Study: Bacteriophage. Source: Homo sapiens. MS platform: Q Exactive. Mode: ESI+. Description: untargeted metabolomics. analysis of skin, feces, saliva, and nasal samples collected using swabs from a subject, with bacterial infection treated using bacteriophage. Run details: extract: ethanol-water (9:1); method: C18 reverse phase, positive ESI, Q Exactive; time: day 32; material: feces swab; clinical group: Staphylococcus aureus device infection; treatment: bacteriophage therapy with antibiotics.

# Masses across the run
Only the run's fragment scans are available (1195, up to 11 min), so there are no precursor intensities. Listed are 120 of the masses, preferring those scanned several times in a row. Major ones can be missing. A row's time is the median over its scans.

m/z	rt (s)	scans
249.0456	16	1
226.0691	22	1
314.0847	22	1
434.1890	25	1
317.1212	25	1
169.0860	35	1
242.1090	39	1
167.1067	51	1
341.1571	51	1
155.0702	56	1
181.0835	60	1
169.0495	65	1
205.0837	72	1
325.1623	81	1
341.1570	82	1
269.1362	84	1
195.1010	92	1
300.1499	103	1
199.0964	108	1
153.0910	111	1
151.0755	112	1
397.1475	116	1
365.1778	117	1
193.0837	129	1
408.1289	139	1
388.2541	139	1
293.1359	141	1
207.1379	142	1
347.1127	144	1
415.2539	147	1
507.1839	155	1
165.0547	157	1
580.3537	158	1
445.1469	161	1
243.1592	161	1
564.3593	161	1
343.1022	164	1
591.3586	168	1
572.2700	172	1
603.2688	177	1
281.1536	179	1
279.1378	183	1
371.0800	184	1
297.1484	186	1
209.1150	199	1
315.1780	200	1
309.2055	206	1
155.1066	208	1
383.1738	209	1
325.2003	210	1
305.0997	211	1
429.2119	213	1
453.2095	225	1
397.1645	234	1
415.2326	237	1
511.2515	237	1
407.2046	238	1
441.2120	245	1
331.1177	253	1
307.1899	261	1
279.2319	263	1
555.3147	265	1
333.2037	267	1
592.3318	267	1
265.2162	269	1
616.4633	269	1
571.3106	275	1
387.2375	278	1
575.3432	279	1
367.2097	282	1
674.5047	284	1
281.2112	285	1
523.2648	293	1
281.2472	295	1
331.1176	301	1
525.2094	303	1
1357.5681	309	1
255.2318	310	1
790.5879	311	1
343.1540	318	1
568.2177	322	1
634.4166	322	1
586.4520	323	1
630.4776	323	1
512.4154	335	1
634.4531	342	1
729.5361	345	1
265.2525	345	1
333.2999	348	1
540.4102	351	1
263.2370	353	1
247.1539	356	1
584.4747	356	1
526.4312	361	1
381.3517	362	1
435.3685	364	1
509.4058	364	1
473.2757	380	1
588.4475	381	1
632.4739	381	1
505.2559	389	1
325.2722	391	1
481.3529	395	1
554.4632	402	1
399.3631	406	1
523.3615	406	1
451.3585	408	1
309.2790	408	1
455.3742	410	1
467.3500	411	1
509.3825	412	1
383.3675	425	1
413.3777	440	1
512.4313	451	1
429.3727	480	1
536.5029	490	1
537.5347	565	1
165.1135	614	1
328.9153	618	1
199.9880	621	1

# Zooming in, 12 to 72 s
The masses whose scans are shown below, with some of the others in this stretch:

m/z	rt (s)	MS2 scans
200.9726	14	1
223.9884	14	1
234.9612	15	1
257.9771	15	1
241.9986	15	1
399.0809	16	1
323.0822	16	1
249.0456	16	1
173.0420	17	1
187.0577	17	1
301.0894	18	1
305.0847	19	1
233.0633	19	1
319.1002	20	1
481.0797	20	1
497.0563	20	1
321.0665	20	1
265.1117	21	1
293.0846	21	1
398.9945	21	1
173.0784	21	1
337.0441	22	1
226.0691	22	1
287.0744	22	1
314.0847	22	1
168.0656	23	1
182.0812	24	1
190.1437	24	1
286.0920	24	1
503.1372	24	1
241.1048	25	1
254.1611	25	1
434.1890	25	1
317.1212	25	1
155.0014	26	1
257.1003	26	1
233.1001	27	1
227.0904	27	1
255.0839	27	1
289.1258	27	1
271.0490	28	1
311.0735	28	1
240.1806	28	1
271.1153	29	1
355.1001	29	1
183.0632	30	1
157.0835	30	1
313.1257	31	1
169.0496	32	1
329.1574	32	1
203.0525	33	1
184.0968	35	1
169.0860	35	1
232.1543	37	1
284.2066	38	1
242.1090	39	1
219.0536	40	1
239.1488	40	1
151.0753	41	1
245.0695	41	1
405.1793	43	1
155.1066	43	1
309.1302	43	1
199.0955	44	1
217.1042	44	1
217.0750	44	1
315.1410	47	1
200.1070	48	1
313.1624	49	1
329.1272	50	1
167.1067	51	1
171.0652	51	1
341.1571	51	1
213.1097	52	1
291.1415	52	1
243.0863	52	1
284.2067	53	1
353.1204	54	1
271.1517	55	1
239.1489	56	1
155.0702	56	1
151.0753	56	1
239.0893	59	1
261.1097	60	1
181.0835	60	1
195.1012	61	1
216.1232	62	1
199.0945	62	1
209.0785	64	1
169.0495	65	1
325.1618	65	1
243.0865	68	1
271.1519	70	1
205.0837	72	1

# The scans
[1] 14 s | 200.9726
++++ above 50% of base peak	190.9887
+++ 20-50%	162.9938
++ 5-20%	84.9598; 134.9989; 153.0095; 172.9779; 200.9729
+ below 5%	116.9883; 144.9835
Probably not a sample metabolite as such: calcium adduct ion, CaC8H3NO3+.

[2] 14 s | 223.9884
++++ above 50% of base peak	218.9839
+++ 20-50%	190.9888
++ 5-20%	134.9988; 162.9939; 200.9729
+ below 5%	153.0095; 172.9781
Reads as metal adduct ion.

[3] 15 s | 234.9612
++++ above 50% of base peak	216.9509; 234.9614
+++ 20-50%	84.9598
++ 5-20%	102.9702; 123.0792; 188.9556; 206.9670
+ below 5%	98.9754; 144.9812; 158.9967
Reads as inorganic or metal-containing ion.

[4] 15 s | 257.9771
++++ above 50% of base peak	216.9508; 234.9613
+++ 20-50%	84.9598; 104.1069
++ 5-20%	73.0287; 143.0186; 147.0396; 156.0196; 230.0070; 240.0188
Reads as inorganic or metal-containing ion. This scan alone may not settle the call.

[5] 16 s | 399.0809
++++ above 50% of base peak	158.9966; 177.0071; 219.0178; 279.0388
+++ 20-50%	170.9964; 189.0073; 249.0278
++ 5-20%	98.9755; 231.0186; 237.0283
Reads as metal adduct ion.

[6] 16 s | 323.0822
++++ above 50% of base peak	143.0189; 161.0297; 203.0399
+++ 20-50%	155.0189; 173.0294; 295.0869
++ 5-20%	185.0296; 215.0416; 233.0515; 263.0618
Neutral losses: CO to 295.0869, C6H10O5 to 161.0297, C6H12O6 to 143.0189.

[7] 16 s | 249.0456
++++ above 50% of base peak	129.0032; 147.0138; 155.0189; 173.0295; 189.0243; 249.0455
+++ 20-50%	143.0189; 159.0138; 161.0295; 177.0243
Neutral losses: C2H4O2 to 189.0243.

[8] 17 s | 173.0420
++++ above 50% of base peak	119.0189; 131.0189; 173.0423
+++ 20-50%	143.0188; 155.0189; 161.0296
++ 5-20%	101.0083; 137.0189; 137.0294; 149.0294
No annotation.

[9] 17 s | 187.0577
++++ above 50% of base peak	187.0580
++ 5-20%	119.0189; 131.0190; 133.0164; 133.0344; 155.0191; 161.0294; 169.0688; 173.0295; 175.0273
No annotation.

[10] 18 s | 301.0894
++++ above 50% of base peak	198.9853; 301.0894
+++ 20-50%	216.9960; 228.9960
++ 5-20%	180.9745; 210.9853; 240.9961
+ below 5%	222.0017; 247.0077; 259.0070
Ion formula probably C11H18NaO8+. This ion alone may not settle the call.
Fragment ions: 301.0894 C11H18NaO8+ (precursor); 228.9960 C6H6NaO8+ (C5H12 lost); 216.9960 C5H6NaO8+ (C6H12 lost); 198.9853 C5H4NaO7+

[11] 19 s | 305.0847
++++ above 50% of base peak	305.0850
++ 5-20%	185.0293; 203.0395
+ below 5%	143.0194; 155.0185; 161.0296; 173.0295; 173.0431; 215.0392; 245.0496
Ion formula probably C10H18NaO9+. This scan alone may not settle the call.
Fragment ions: 305.0850 C10H18NaO9+ (precursor); 215.0392 C5H11O9+ (C5H7Na lost); 185.0293 C4H9O8+; 173.0431 C5H10NaO5+

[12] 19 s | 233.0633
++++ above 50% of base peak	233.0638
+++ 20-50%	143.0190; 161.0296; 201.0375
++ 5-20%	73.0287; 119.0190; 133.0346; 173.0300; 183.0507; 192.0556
Likely formula C7H14O7 ([M+Na]+, ion C7H14NaO7+).

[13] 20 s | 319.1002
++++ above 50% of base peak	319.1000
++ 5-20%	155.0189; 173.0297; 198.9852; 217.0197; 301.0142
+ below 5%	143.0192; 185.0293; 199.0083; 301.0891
Neutral losses: H2O to 301.0891.

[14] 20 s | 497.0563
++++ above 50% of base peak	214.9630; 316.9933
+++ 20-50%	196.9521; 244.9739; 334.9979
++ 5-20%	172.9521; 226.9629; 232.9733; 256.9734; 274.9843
Reads as inorganic or metal-containing ion.

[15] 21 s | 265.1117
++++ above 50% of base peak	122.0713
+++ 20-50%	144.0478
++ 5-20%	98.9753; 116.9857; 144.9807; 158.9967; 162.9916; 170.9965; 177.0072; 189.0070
Composition C12H17N4OS+; not identified further. This scan alone may not settle the call.
Fragment ions: 144.0478 C6H10NOS+; 122.0713 C6H8N3+

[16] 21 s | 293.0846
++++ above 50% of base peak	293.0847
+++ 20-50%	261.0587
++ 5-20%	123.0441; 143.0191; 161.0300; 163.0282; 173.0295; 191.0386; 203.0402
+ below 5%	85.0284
Neutral losses: CH4O to 261.0587. Low-mass fragments fit 123.0441 C7H7O2+, 85.0284 C4H5O2+.

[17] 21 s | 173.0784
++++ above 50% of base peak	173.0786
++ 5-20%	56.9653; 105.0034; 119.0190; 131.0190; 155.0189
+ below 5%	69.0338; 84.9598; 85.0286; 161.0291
Unknown.

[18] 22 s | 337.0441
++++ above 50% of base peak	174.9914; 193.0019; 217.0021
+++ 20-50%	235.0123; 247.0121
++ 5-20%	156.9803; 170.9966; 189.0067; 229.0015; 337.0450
Reads as metal adduct ion.

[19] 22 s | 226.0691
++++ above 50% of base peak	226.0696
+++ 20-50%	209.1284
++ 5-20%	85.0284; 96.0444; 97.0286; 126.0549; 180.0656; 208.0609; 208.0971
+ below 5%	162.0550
Ion formula probably C8H13NNaO5+. This scan alone may not settle the call.
Fragment ions: 226.0696 C8H13NNaO5+ (precursor); 126.0549 C6H8NO2+; 97.0286 C5H5O2+; 96.0444 C5H6NO+; 85.0284 C4H5O2+

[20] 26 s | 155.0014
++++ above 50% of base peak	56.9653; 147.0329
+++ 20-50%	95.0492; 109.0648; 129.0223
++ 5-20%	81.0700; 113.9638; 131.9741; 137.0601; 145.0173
Probably not a sample metabolite as such: calcium adduct ion, CaC5H7O3+.

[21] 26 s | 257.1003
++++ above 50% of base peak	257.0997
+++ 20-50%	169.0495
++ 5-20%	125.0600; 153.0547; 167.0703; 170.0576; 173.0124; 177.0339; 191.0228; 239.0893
Neutral losses: H2O to 239.0893. Low-mass fragments fit 169.0495 C8H9O4+, 153.0547 C8H9O3+.

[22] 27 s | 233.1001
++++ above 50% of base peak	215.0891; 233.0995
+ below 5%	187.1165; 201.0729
Ion formula probably C8H18NaO6+. This scan alone may not settle the call.
Fragment ions: 233.0995 C8H18NaO6+ (precursor); 215.0891 C8H16NaO5+ (H2O lost)

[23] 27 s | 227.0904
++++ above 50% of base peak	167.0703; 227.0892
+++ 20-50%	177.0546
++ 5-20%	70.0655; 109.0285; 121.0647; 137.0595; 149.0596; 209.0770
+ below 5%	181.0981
Neutral losses: C2H4O2 to 167.0703. Low-mass fragments fit 167.0703 C9H11O3+, 121.0647 C8H9O+, 109.0285 C6H5O2+, 70.0655 C4H8N+. Often a marker: 70.0655 (proline immonium); isomers are possible.

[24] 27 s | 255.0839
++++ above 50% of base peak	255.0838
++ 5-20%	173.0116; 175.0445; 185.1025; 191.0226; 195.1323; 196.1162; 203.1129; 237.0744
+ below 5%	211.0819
Ion formula probably C10H16NaO6+. This ion alone may not settle the call.

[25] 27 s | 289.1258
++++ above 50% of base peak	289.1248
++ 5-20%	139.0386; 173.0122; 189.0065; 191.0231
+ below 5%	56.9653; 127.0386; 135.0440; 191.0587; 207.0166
No confident match or formula.

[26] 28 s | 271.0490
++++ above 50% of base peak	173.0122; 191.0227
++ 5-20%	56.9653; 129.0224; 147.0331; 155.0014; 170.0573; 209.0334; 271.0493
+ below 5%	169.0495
Reads as metal adduct ion.

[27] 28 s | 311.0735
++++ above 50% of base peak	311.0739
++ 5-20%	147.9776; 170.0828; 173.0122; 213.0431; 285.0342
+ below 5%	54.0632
Ion formula probably C12H16NaO8+. This scan alone may not settle the call.

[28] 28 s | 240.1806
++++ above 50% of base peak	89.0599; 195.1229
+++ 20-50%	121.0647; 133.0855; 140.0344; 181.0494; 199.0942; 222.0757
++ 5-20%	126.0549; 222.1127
Composition C10H26NO5+; not identified further. This scan alone may not settle the call.

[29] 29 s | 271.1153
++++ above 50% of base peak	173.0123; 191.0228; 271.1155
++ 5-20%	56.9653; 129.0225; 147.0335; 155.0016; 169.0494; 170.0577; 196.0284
Ion formula probably C11H20NaO6+. This ion alone may not settle the call. Some main peaks are unassigned, so the spectrum may be mixed.

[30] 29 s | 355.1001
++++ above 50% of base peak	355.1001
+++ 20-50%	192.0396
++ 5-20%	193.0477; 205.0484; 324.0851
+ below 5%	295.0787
Likely formula C14H20O9 ([M+Na]+, ion C14H20NaO9+).
Fragment ions: 355.1001 C14H20NaO9+ (precursor); 295.0787 C12H16NaO7+ (C2H4O2 lost); 193.0477 C8H10NaO4+; 192.0396 C8H9NaO4+•
Possible structures for C14H20O9 [M+Na]+ (probability): Koaburaside, COc1cc(OC2OC(CO)C(O)C(O)C2O)cc(OC)c1O (0.24); COc1ccc(O)c(OC2OC(CO)C(O)C(O)C2O)c1OC (0.11); COc1c(OC2OC(CO)C(O)C(O)C2O)ccc(CO)c1O (0.07); Leonuriside A, COc1cc(O)cc(OC)c1OC1OC(CO)C(O)C(O)C1O (0.05); something else (0.53)

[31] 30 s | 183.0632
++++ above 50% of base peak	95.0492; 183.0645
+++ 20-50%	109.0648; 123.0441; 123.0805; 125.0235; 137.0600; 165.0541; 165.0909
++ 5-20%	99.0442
Low-mass fragments fit 125.0235 C6H5O3+, 99.0442 C5H7O2+.

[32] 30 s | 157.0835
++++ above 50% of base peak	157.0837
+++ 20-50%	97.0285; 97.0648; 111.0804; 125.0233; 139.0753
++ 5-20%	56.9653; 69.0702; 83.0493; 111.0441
Ion formula probably C6H14NaO3+. This spectrum alone may not be enough to confirm it.

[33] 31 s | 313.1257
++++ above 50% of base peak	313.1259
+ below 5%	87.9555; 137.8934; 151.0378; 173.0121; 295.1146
Ion formula probably C13H22NaO7+. This ion alone may not settle the call.

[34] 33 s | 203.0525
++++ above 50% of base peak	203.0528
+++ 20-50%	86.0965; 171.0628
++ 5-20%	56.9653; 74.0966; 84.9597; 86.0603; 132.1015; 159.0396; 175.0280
No annotation.

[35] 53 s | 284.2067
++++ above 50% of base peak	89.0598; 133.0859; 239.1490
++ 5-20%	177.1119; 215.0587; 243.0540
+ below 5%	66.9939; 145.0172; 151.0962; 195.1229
Tentatively 3,6,9,12,15-Pentaoxaheptadecan-1-ol, CCOCCOCCOCCOCCOCCO (C12H26O6, [M+NH4]+). Class: Organooxygen compounds.
Fragment ions: 239.1490 C10H23O6+ (C2H7N lost); 195.1229 C8H19O5+ (C4H11NO lost); 151.0962 C6H15O4+; 133.0859 C6H13O3+; 89.0598 C4H9O2+
Possible structures for C12H26O6 [M+NH4]+ (probability): 3,6,9,12,15-Pentaoxaheptadecan-1-ol, CCOCCOCCOCCOCCOCCO (0.54); something else (0.46)

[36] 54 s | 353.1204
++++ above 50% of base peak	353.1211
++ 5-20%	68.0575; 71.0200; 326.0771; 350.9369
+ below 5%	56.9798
Ion formula probably C13H25N2O5S2+. This scan alone may not settle the call.

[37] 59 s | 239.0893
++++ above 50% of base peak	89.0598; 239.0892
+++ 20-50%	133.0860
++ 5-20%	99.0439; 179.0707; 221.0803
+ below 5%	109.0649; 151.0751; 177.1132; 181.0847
Likely formula C10H16O5 ([M+Na]+, ion C10H16NaO5+). This scan alone may not settle the call.
Fragment ions: 239.0892 C10H16NaO5+ (precursor); 179.0707 C10H11O3+; 151.0751 C9H11O2+; 133.0860 C6H13O3+; 109.0649 C7H9O+; 99.0439 C5H7O2+; 89.0598 C4H9O2+

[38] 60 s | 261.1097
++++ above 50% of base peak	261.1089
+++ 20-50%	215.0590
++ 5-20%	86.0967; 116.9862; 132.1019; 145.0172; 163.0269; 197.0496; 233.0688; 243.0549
Low-mass fragments fit 132.1019 C6H14NO2+, 86.0967 C5H12N+. Often a marker: 86.0967 (leucine or isoleucine immonium); isomers are possible.

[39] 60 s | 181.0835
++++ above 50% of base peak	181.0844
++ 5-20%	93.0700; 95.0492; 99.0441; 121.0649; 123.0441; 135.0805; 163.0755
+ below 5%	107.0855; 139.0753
Ion formula probably C8H14NaO3+. This spectrum alone may not be enough to confirm it.
Fragment ions: 181.0844 C8H14NaO3+ (precursor); 139.0753 C8H11O2+; 121.0649 C8H9O+; 107.0855 C8H11+; 99.0441 C5H7O2+ (C3H7NaO lost); 95.0492 C6H7O+; 93.0700 C7H9+

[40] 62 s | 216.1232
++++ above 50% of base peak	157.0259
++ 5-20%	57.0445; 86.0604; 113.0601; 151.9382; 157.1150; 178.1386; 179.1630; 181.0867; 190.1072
Composition C10H18NO4+; not identified further. This ion alone may not settle the call. Some main peaks are unassigned, so the spectrum may be mixed.

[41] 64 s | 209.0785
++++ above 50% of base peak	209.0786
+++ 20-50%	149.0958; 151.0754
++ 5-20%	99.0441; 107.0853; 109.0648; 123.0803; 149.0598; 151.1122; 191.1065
Ion formula probably C9H14NaO4+.
Fragment ions: 209.0786 C9H14NaO4+ (precursor); 151.0754 C9H11O2+; 149.0598 C9H9O2+; 123.0803 C8H11O+ (CH3NaO3 lost); 109.0648 C7H9O+; 107.0853 C8H11+; 99.0441 C5H7O2+

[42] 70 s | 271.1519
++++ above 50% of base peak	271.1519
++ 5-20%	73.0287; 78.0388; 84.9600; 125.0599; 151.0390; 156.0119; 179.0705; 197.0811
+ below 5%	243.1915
Low-mass fragments fit 73.0287 C3H5O2+.

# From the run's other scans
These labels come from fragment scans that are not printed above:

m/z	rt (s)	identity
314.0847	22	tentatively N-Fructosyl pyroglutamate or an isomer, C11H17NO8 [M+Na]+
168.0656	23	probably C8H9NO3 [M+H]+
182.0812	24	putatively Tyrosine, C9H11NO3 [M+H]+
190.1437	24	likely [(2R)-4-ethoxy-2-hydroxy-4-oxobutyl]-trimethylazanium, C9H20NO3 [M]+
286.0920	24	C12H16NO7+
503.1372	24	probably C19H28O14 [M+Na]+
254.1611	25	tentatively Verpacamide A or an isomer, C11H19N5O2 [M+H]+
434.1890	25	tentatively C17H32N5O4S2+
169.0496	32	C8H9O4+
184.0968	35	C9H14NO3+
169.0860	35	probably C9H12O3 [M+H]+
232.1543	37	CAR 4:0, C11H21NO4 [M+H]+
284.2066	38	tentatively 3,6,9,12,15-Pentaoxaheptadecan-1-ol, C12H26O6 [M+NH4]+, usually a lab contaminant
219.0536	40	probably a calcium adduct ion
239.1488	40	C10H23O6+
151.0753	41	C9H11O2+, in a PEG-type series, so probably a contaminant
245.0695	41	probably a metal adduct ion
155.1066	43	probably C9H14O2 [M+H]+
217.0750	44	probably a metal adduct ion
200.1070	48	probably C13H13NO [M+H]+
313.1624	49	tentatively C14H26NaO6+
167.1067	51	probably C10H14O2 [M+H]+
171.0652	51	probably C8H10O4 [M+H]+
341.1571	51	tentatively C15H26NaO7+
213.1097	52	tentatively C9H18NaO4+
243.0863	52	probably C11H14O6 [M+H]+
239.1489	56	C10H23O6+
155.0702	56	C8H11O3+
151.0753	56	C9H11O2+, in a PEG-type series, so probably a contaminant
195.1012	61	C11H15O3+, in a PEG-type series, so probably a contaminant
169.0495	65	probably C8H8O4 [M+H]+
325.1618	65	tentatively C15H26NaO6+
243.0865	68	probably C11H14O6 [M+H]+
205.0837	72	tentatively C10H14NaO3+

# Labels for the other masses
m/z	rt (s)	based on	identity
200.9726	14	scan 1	probably a calcium adduct ion
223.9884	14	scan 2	probably a metal adduct ion
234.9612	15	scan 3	probably an inorganic or metal-containing ion
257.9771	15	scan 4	probably an inorganic or metal-containing ion
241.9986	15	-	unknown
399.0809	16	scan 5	probably a metal adduct ion
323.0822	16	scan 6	unknown
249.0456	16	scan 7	unknown
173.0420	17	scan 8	unknown
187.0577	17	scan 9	unknown
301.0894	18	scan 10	tentatively C11H18NaO8+
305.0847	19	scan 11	tentatively C10H18NaO9+
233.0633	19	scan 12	probably C7H14O7 [M+Na]+
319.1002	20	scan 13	unknown
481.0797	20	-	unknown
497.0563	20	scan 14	probably an inorganic or metal-containing ion
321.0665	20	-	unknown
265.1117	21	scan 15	probably C12H17N4OS+
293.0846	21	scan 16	unknown
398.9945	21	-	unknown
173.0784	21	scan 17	unknown
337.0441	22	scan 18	probably a metal adduct ion
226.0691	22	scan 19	tentatively C8H13NNaO5+
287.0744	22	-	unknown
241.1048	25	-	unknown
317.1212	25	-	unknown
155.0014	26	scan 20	probably a calcium adduct ion
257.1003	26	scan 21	unknown
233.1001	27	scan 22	tentatively C8H18NaO6+
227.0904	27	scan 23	unknown
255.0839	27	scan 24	tentatively C10H16NaO6+
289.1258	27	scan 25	unknown
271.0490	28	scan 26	probably a metal adduct ion
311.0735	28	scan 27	tentatively C12H16NaO8+
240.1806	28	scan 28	probably C10H26NO5+
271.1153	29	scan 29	tentatively C11H20NaO6+ (the spectrum may be mixed)
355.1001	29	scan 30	probably C14H20O9 [M+Na]+
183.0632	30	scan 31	unknown
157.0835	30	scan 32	tentatively C6H14NaO3+
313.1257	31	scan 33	tentatively C13H22NaO7+
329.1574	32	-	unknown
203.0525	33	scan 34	unknown
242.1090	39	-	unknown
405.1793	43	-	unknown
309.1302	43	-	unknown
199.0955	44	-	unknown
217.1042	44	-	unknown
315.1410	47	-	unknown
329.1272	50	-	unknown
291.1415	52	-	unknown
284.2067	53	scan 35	tentatively 3,6,9,12,15-Pentaoxaheptadecan-1-ol, C12H26O6 [M+NH4]+, usually a lab contaminant
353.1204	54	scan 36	tentatively C13H25N2O5S2+
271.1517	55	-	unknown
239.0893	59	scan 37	probably C10H16O5 [M+Na]+
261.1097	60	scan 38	unknown
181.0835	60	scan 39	tentatively C8H14NaO3+
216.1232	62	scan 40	probably C10H18NO4+ (the spectrum may be mixed)
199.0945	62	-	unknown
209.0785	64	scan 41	tentatively C9H14NaO4+
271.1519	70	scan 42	unknown